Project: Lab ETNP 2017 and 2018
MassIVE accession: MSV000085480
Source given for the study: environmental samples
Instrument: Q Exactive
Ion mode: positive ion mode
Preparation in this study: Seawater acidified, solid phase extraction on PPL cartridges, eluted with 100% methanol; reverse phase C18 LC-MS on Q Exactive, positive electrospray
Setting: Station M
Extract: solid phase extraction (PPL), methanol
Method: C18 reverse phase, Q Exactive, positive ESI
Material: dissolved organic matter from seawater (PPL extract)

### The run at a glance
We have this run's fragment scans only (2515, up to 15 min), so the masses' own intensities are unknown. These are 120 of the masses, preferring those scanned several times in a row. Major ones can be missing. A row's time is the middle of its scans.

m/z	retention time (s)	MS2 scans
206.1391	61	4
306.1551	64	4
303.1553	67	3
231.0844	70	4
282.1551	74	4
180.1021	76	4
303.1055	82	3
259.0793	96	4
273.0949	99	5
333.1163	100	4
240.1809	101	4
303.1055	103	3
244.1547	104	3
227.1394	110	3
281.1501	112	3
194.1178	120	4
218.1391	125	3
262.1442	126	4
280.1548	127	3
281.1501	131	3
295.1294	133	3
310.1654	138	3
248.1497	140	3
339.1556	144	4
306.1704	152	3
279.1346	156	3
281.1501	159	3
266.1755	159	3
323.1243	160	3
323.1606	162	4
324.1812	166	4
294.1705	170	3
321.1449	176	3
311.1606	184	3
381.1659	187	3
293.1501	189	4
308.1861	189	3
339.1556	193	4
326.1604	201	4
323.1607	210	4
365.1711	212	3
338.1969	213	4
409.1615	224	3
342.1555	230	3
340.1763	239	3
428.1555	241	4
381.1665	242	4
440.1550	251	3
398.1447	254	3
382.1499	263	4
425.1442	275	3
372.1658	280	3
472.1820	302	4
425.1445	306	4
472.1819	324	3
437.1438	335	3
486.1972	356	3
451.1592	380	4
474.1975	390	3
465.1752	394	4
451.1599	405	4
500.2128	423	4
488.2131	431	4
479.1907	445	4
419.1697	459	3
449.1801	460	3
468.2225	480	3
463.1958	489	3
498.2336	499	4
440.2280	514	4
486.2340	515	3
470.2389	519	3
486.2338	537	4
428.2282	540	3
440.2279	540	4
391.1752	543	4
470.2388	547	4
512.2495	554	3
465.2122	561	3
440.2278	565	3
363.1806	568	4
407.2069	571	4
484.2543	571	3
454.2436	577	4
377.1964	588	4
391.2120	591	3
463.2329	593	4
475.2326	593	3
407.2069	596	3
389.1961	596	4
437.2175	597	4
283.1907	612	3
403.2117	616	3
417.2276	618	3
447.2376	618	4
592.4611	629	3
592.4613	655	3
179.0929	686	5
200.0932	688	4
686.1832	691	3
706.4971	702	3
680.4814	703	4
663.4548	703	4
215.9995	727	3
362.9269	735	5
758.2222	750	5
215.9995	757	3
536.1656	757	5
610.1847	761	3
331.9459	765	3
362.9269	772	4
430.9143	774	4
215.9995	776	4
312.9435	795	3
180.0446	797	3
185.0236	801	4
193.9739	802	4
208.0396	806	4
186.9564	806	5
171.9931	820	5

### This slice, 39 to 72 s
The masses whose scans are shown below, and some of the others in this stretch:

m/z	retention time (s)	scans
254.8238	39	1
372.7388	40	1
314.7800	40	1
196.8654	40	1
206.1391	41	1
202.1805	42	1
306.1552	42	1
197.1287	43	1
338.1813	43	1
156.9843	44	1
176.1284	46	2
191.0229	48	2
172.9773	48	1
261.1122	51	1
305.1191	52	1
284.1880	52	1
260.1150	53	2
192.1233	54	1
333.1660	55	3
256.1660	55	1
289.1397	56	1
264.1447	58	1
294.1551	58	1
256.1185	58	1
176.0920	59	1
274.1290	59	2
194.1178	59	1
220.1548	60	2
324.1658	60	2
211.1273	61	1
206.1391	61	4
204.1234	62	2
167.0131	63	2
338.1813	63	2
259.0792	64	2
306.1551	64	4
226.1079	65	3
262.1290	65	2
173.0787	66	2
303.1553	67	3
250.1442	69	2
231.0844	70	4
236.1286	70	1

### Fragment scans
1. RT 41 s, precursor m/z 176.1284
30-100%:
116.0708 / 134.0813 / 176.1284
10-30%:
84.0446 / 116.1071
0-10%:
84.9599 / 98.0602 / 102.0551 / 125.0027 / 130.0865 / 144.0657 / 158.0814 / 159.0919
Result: Ion C8H18NO3+, likely [M+H]+ of C8H17NO3; structure open. Estimated probability 0.74.
Peaks: m/z 84.0446 C4H6NO+ | m/z 102.0551 C4H8NO2+ | m/z 116.0708 C5H10NO2+ | m/z 116.1071 C6H14NO+ | m/z 134.0813 C5H12NO3+ | m/z 176.1284 precursor

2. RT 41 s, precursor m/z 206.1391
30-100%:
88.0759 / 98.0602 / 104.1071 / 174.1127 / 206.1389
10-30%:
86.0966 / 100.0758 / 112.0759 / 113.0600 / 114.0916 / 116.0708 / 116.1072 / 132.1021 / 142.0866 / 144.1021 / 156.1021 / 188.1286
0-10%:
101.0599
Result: Ion formula C9H20NO4+; adduct and structure open. Estimated probability 1.00.
Peaks: m/z 86.0966 C5H12N+ | m/z 88.0759 C4H10NO+ | m/z 98.0602 C5H8NO+ | m/z 100.0758 C5H10NO+ | m/z 101.0599 C5H9O2+ | m/z 104.1071 C5H14NO+ | m/z 112.0759 C6H10NO+ | m/z 113.0600 C6H9O2+ | m/z 114.0916 C6H12NO+ | m/z 116.0708 C5H10NO2+ | m/z 116.1072 C6H14NO+ | m/z 132.1021 C6H14NO2+ | m/z 142.0866 C7H12NO2+ | m/z 144.1021 C7H14NO2+ | m/z 156.1021 C8H14NO2+ | m/z 174.1127 C8H16NO3+ | m/z 188.1286 C9H18NO3+ | m/z 206.1389 precursor

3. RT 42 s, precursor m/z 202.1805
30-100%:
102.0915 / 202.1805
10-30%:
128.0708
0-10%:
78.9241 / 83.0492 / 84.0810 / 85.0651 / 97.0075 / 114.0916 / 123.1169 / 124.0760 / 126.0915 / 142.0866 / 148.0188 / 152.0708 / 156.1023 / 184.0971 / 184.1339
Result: [M+H]+ of C11H23NO2; a weak lead is 4-Hydroxy-1-(2-hydroxyethyl)-2,2,6,6-tetramethylpiperidine, CC1(C)CC(O)CC(C)(C)N1CCO or something close to it. Estimated probability 0.54.
Structure candidates for C11H23NO2 [M+H]+, most likely first: 4-Hydroxy-1-(2-hydroxyethyl)-2,2,6,6-tetramethylpiperidine, CC1(C)CC(O)CC(C)(C)N1CCO, p=27% | something else, p=73%
Peaks: m/z 85.0651 C5H9O+ | m/z 102.0915 C5H12NO+ | m/z 123.1169 C9H15+ | m/z 202.1805 precursor

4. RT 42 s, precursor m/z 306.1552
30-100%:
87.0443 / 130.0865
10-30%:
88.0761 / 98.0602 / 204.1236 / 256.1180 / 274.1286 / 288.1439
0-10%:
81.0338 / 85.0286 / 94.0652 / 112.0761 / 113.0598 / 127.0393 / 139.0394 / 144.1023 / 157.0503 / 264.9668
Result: Ion formula C13H24NO7+; adduct and structure open. Estimated probability 1.00.
Peaks: m/z 81.0338 C5H5O+ | m/z 85.0286 C4H5O2+ | m/z 87.0443 C4H7O2+ | m/z 88.0761 C4H10NO+ | m/z 94.0652 C6H8N+ | m/z 98.0602 C5H8NO+ | m/z 112.0761 C6H10NO+ | m/z 113.0598 C6H9O2+ | m/z 127.0393 C6H7O3+ | m/z 130.0865 C6H12NO2+ | m/z 139.0394 C7H7O3+ | m/z 144.1023 C7H14NO2+ | m/z 157.0503 C7H9O4+ | m/z 204.1236 C9H18NO4+ | m/z 256.1180 C12H18NO5+ | m/z 274.1286 C12H20NO6+ | m/z 288.1439 C13H22NO6+

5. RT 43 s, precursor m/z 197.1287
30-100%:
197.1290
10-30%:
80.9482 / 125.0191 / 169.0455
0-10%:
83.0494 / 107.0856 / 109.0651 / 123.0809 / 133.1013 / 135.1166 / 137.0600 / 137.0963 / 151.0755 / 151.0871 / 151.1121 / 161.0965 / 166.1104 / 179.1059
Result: Ion formula probably C10H17N2O2+. This spectrum alone may not be enough to confirm it.

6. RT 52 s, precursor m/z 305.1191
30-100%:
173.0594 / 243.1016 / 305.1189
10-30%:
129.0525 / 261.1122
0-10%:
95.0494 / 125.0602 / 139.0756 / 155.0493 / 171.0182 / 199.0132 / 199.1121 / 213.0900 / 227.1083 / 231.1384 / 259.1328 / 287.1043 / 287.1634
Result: Ion formula probably C20H17O3+. Estimated probability 0.61.
Peaks: m/z 155.0493 C11H7O+ | m/z 173.0594 C11H9O2+ | m/z 305.1189 precursor

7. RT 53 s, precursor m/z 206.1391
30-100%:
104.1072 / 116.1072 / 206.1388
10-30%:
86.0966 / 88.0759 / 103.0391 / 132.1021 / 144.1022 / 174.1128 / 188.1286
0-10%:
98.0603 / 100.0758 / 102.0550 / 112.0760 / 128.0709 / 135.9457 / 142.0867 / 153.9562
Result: Ion formula C9H20NO4+; adduct and structure open. Estimated probability 1.00.
Peaks: m/z 86.0966 C5H12N+ | m/z 88.0759 C4H10NO+ | m/z 98.0603 C5H8NO+ | m/z 100.0758 C5H10NO+ | m/z 102.0550 C4H8NO2+ | m/z 103.0391 C4H7O3+ | m/z 104.1072 C5H14NO+ | m/z 112.0760 C6H10NO+ | m/z 116.1072 C6H14NO+ | m/z 128.0709 C6H10NO2+ | m/z 132.1021 C6H14NO2+ | m/z 142.0867 C7H12NO2+ | m/z 144.1022 C7H14NO2+ | m/z 174.1128 C8H16NO3+ | m/z 188.1286 C9H18NO3+ | m/z 206.1388 precursor

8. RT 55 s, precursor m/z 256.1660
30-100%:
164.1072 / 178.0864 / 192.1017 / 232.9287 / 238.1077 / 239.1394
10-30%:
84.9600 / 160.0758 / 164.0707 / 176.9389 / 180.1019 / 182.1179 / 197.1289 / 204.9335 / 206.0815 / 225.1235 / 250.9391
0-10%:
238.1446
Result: Precursor loses NH3 to 239.1394, CH5N to 225.1235. By mass alone: 164.1072 C10H14NO+. No confident formula. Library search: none.

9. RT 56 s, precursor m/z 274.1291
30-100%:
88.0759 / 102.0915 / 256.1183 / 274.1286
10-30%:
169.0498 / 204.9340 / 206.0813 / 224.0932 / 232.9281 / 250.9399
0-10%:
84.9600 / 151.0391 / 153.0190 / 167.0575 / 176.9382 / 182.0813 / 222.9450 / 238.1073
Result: Ion C12H20NO6+, likely [M+H]+ of C12H19NO6; structure open. Estimated probability 0.72.
Peaks: m/z 88.0759 C4H10NO+ | m/z 102.0915 C5H12NO+ | m/z 169.0498 C8H9O4+ | m/z 182.0813 C9H12NO3+ | m/z 206.0813 C11H12NO3+ | m/z 238.1073 C12H16NO4+ | m/z 256.1183 C12H18NO5+ | m/z 274.1286 precursor

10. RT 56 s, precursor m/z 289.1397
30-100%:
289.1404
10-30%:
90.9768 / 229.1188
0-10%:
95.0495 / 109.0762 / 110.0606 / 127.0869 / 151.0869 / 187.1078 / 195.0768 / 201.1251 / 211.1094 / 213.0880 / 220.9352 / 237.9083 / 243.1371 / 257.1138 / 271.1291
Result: Ion C12H21N2O6+, likely [M+H]+ of C12H20N2O6; structure open. Estimated probability 0.79.
Structure candidates for C12H20N2O6 [M+H]+, most likely first: CN=C1CC(O)(CO)CC(NC(CO)C(=O)O)=C1OC, p=13% | CC(=O)NC1C(O)OC(C)C(OC(C)=O)C1NC(C)=O, p=11% | something else, p=76%
Peaks: m/z 95.0495 C6H7O+ | m/z 109.0762 C6H9N2+ | m/z 110.0606 C6H8NO+ | m/z 127.0869 C6H11N2O+ | m/z 151.0869 C8H11N2O+ | m/z 187.1078 C8H15N2O3+ | m/z 195.0768 C9H11N2O3+ | m/z 213.0880 C9H13N2O4+ | m/z 229.1188 C10H17N2O4+ | m/z 257.1138 C11H17N2O5+ | m/z 271.1291 C12H19N2O5+ | m/z 289.1404 precursor

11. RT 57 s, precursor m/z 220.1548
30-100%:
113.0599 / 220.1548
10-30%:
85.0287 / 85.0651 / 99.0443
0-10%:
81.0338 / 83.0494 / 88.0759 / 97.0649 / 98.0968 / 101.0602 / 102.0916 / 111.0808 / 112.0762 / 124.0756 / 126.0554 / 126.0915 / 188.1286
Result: Ion formula C10H22NO4+; adduct and structure open. Estimated probability 0.97.
Peaks: m/z 81.0338 C5H5O+ | m/z 83.0494 C5H7O+ | m/z 85.0287 C4H5O2+ | m/z 85.0651 C5H9O+ | m/z 97.0649 C6H9O+ | m/z 99.0443 C5H7O2+ | m/z 101.0602 C5H9O2+ | m/z 111.0808 C7H11O+ | m/z 113.0599 C6H9O2+ | m/z 188.1286 C9H18NO3+ | m/z 220.1548 precursor

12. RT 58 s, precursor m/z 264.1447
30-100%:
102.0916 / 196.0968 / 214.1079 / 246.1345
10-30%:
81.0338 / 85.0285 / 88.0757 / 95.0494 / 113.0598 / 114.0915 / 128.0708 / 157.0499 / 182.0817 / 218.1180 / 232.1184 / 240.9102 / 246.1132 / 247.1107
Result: Ion formula probably C11H22NO6+. Estimated probability 0.81.
Structure candidates for C11H21NO6 [M+H]+, most likely first: N-[6-(hydroxymethyl)-2,4,5-trimethoxyoxan-3-yl]acetamide, COC1OC(CO)C(OC)C(OC)C1NC(C)=O, p=10% | something else, p=90%
Peaks: m/z 81.0338 C5H5O+ | m/z 85.0285 C4H5O2+ | m/z 88.0757 C4H10NO+ | m/z 95.0494 C6H7O+ | m/z 102.0916 C5H12NO+ | m/z 113.0598 C6H9O2+ | m/z 114.0915 C6H12NO+ | m/z 128.0708 C6H10NO2+ | m/z 182.0817 C9H12NO3+ | m/z 196.0968 C10H14NO3+ | m/z 214.1079 C10H16NO4+ | m/z 232.1184 C10H18NO5+ | m/z 246.1345 C11H20NO5+

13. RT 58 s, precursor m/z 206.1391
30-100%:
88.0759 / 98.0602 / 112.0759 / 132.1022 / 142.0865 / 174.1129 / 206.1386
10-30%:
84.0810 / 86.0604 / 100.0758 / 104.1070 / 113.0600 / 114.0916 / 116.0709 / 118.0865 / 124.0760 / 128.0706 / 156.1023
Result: Ion formula C9H20NO4+; adduct and structure open. Estimated probability 1.00.
Peaks: m/z 84.0810 C5H10N+ | m/z 86.0604 C4H8NO+ | m/z 88.0759 C4H10NO+ | m/z 98.0602 C5H8NO+ | m/z 100.0758 C5H10NO+ | m/z 104.1070 C5H14NO+ | m/z 112.0759 C6H10NO+ | m/z 113.0600 C6H9O2+ | m/z 114.0916 C6H12NO+ | m/z 116.0709 C5H10NO2+ | m/z 118.0865 C5H12NO2+ | m/z 124.0760 C7H10NO+ | m/z 128.0706 C6H10NO2+ | m/z 132.1022 C6H14NO2+ | m/z 142.0865 C7H12NO2+ | m/z 156.1023 C8H14NO2+ | m/z 174.1129 C8H16NO3+ | m/z 206.1386 precursor

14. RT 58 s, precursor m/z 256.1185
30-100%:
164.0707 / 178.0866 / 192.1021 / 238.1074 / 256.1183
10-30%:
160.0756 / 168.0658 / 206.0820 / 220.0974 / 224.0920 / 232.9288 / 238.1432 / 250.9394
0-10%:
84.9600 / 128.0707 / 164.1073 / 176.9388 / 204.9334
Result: Comes out with scan 9, and the two masses fit one molecule, C12H19NO6, as [M+H]+ there and [M+H-H2O]+ here. The ion is then C12H18NO5+.
Peaks: m/z 128.0707 C6H10NO2+ | m/z 160.0756 C10H10NO+ | m/z 164.0707 C9H10NO2+ | m/z 164.1073 C10H14NO+ | m/z 168.0658 C8H10NO3+ | m/z 178.0866 C10H12NO2+ | m/z 192.1021 C11H14NO2+ | m/z 206.0820 C11H12NO3+ | m/z 220.0974 C12H14NO3+ | m/z 224.0920 C11H14NO4+ | m/z 238.1074 C12H16NO4+ | m/z 256.1183 precursor

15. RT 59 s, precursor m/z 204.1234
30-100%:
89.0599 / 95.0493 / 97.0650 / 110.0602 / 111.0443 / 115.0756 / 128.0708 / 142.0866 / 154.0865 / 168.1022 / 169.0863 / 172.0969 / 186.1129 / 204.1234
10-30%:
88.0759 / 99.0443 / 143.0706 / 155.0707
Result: Ion formula C9H18NO4+; adduct and structure open. Estimated probability 1.00.
Peaks: m/z 88.0759 C4H10NO+ | m/z 89.0599 C4H9O2+ | m/z 95.0493 C6H7O+ | m/z 97.0650 C6H9O+ | m/z 99.0443 C5H7O2+ | m/z 110.0602 C6H8NO+ | m/z 111.0443 C6H7O2+ | m/z 115.0756 C6H11O2+ | m/z 128.0708 C6H10NO2+ | m/z 142.0866 C7H12NO2+ | m/z 143.0706 C7H11O3+ | m/z 154.0865 C8H12NO2+ | m/z 155.0707 C8H11O3+ | m/z 168.1022 C9H14NO2+ | m/z 169.0863 C9H13O3+ | m/z 172.0969 C8H14NO3+ | m/z 186.1129 C9H16NO3+ | m/z 204.1234 precursor

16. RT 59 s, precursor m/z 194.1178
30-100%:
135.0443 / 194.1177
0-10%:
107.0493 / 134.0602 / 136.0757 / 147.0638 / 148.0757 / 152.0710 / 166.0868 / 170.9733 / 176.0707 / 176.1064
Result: Ion formula C11H16NO2+; adduct and structure open. Estimated probability 1.00.
Peaks: m/z 107.0493 C7H7O+ | m/z 135.0443 C8H7O2+ | m/z 176.1064 C11H14NO+ | m/z 194.1177 precursor

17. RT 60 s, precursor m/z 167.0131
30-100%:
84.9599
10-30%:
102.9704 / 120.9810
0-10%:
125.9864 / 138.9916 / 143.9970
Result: Likely inorganic or metal-containing ion. Estimated probability 0.80.

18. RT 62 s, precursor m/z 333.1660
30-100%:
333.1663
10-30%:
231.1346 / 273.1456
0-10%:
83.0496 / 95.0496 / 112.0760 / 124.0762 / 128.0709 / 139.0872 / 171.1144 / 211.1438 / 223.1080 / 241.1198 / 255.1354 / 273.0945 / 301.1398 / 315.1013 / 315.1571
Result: Ion C14H25N2O7+, likely [M+H]+ of C14H24N2O7; structure open. Estimated probability 0.75.
Peaks: m/z 83.0496 C5H7O+ | m/z 95.0496 C6H7O+ | m/z 112.0760 C6H10NO+ | m/z 124.0762 C7H10NO+ | m/z 128.0709 C6H10NO2+ | m/z 139.0872 C7H11N2O+ | m/z 211.1438 C11H19N2O2+ | m/z 223.1080 C11H15N2O3+ | m/z 231.1346 C10H19N2O4+ | m/z 273.1456 C12H21N2O5+ | m/z 301.1398 C13H21N2O6+ | m/z 333.1663 precursor

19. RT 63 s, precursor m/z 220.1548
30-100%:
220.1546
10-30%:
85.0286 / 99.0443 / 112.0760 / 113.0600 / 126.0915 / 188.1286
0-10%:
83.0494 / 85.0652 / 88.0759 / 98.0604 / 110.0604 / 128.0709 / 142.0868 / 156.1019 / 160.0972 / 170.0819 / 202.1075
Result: Ion formula probably C10H22NO4+. Estimated probability 0.75.
Peaks: m/z 83.0494 C5H7O+ | m/z 85.0286 C4H5O2+ | m/z 85.0652 C5H9O+ | m/z 88.0759 C4H10NO+ | m/z 98.0604 C5H8NO+ | m/z 99.0443 C5H7O2+ | m/z 110.0604 C6H8NO+ | m/z 112.0760 C6H10NO+ | m/z 113.0600 C6H9O2+ | m/z 126.0915 C7H12NO+ | m/z 142.0868 C7H12NO2+ | m/z 156.1019 C8H14NO2+ | m/z 160.0972 C7H14NO3+ | m/z 188.1286 C9H18NO3+ | m/z 220.1546 precursor

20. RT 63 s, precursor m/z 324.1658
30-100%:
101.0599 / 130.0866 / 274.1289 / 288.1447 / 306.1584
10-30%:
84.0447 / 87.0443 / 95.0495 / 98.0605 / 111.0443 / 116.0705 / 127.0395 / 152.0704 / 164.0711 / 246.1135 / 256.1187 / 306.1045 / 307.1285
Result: Ion C13H26NO8+, likely [M+H]+ of C13H25NO8; structure open. A better scan would help confirm this. Estimated probability 0.86.
Peaks: m/z 84.0447 C4H6NO+ | m/z 87.0443 C4H7O2+ | m/z 95.0495 C6H7O+ | m/z 98.0605 C5H8NO+ | m/z 101.0599 C5H9O2+ | m/z 111.0443 C6H7O2+ | m/z 116.0705 C5H10NO2+ | m/z 127.0395 C6H7O3+ | m/z 130.0866 C6H12NO2+ | m/z 152.0704 C8H10NO2+ | m/z 164.0711 C9H10NO2+ | m/z 256.1187 C12H18NO5+ | m/z 274.1289 C12H20NO6+ | m/z 288.1447 C13H22NO6+

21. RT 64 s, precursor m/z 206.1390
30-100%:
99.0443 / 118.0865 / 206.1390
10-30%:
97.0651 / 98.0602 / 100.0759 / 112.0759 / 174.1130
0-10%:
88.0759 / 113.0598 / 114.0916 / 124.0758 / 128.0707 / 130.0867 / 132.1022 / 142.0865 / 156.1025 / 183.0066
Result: Ion formula C9H20NO4+; adduct and structure open. Estimated probability 0.98.
Peaks: m/z 88.0759 C4H10NO+ | m/z 97.0651 C6H9O+ | m/z 98.0602 C5H8NO+ | m/z 99.0443 C5H7O2+ | m/z 100.0759 C5H10NO+ | m/z 112.0759 C6H10NO+ | m/z 113.0598 C6H9O2+ | m/z 114.0916 C6H12NO+ | m/z 118.0865 C5H12NO2+ | m/z 124.0758 C7H10NO+ | m/z 128.0707 C6H10NO2+ | m/z 130.0867 C6H12NO2+ | m/z 132.1022 C6H14NO2+ | m/z 142.0865 C7H12NO2+ | m/z 156.1025 C8H14NO2+ | m/z 174.1130 C8H16NO3+ | m/z 206.1390 precursor

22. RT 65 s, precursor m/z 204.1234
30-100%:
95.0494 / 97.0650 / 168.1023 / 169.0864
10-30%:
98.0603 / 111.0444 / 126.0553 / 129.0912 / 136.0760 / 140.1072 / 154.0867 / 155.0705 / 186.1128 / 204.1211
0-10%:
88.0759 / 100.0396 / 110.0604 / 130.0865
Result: Ion formula C9H18NO4+; adduct and structure open. Estimated probability 1.00.
Peaks: m/z 88.0759 C4H10NO+ | m/z 95.0494 C6H7O+ | m/z 97.0650 C6H9O+ | m/z 98.0603 C5H8NO+ | m/z 100.0396 C4H6NO2+ | m/z 110.0604 C6H8NO+ | m/z 111.0444 C6H7O2+ | m/z 126.0553 C6H8NO2+ | m/z 129.0912 C7H13O2+ | m/z 130.0865 C6H12NO2+ | m/z 136.0760 C8H10NO+ | m/z 140.1072 C8H14NO+ | m/z 154.0867 C8H12NO2+ | m/z 155.0705 C8H11O3+ | m/z 168.1023 C9H14NO2+ | m/z 169.0864 C9H13O3+ | m/z 186.1128 C9H16NO3+ | m/z 204.1211 precursor

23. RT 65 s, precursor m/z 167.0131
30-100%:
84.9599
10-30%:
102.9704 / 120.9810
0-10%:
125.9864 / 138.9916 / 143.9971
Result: Likely inorganic or metal-containing ion. Estimated probability 0.80.

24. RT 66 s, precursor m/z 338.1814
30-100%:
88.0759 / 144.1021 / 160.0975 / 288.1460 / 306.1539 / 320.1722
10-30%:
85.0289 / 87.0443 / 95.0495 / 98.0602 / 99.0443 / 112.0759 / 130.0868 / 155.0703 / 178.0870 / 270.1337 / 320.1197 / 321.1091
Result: Ion formula probably C14H28NO8+. Estimated probability 0.78.
Structure candidates for C14H27NO8 [M+H]+, most likely first: COC1OC(CCN2CC(O)C(O)C(CO)C2)C(O)C(O)C1O, p=13% | COC1OC(C)C(NC2C(O)C(O)C(O)C(CO)C2O)CC1O, p=6% | COC1OC(CO)C(CN2CC(O)C(O)C(CO)C2)C(O)C1O, p=6% | COC1OC(CCN2CC(O)C(O)C(O)C2C)C(O)C(O)C1O, p=4% | something else, p=71%
Peaks: m/z 85.0289 C4H5O2+ | m/z 87.0443 C4H7O2+ | m/z 88.0759 C4H10NO+ | m/z 95.0495 C6H7O+ | m/z 98.0602 C5H8NO+ | m/z 99.0443 C5H7O2+ | m/z 112.0759 C6H10NO+ | m/z 130.0868 C6H12NO2+ | m/z 144.1021 C7H14NO2+ | m/z 155.0703 C8H11O3+ | m/z 160.0975 C7H14NO3+ | m/z 178.0870 C10H12NO2+ | m/z 270.1337 C13H20NO5+ | m/z 320.1722 C14H26NO7+

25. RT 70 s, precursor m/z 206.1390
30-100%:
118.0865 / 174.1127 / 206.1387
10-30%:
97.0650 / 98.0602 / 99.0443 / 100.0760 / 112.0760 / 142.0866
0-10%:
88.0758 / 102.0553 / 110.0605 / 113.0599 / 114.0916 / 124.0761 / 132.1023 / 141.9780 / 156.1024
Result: Ion formula C9H20NO4+; adduct and structure open. A better scan would help confirm this. Estimated probability 0.93.
Peaks: m/z 88.0758 C4H10NO+ | m/z 97.0650 C6H9O+ | m/z 98.0602 C5H8NO+ | m/z 99.0443 C5H7O2+ | m/z 100.0760 C5H10NO+ | m/z 102.0553 C4H8NO2+ | m/z 110.0605 C6H8NO+ | m/z 112.0760 C6H10NO+ | m/z 114.0916 C6H12NO+ | m/z 118.0865 C5H12NO2+ | m/z 124.0761 C7H10NO+ | m/z 132.1023 C6H14NO2+ | m/z 142.0866 C7H12NO2+ | m/z 156.1024 C8H14NO2+ | m/z 174.1127 C8H16NO3+ | m/z 206.1387 precursor

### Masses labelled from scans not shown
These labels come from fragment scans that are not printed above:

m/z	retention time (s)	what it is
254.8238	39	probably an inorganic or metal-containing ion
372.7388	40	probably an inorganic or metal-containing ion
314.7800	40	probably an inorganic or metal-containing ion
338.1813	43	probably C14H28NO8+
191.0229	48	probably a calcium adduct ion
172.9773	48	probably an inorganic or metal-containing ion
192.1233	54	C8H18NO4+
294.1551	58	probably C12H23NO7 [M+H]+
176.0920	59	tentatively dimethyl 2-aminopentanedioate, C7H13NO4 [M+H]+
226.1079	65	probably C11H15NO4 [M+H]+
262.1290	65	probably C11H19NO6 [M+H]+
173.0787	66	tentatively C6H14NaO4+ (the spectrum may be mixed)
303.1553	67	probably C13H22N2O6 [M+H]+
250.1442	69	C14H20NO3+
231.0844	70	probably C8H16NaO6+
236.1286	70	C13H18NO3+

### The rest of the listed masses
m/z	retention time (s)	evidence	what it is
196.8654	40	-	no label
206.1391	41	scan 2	C9H20NO4+
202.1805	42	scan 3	tentatively 4-Hydroxy-1-(2-hydroxyethyl)-2,2,6,6-tetramethylpiperidine or an isomer, C11H23NO2 [M+H]+, usually a lab contaminant
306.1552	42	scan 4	C13H24NO7+
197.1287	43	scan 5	tentatively C10H17N2O2+
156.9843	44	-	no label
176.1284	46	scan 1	probably C8H17NO3 [M+H]+
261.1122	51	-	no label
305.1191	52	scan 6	tentatively C20H17O3+
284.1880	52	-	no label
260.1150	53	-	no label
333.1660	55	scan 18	probably C14H24N2O7 [M+H]+
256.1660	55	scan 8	no label
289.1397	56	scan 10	probably C12H20N2O6 [M+H]+
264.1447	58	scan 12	tentatively C11H22NO6+
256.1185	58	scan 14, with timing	probably [M+H-H2O]+ of the molecule that gives 274.1290 (C12H19NO6)
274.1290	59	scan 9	probably C12H19NO6 [M+H]+
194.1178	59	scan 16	C11H16NO2+
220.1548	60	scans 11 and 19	C10H22NO4+
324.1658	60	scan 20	probably C13H25NO8 [M+H]+
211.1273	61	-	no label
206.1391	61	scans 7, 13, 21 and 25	C9H20NO4+
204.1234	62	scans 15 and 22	C9H18NO4+
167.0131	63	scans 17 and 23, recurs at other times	probably an inorganic or metal-containing ion (perhaps background, or a peak's tail)
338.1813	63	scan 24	tentatively C14H28NO8+
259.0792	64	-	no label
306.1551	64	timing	probably [M+H-H2O]+ of the molecule that gives 324.1658 (C13H25NO8)

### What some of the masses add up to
- At 59 s, 2 masses probably come from one molecule, C12H19NO6: 274.1290 [M+H]+ and 256.1185 [M+H-H2O]+.
- At 60 s, 2 masses probably come from one molecule, C13H25NO8: 324.1658 [M+H]+ and 306.1551 [M+H-H2O]+.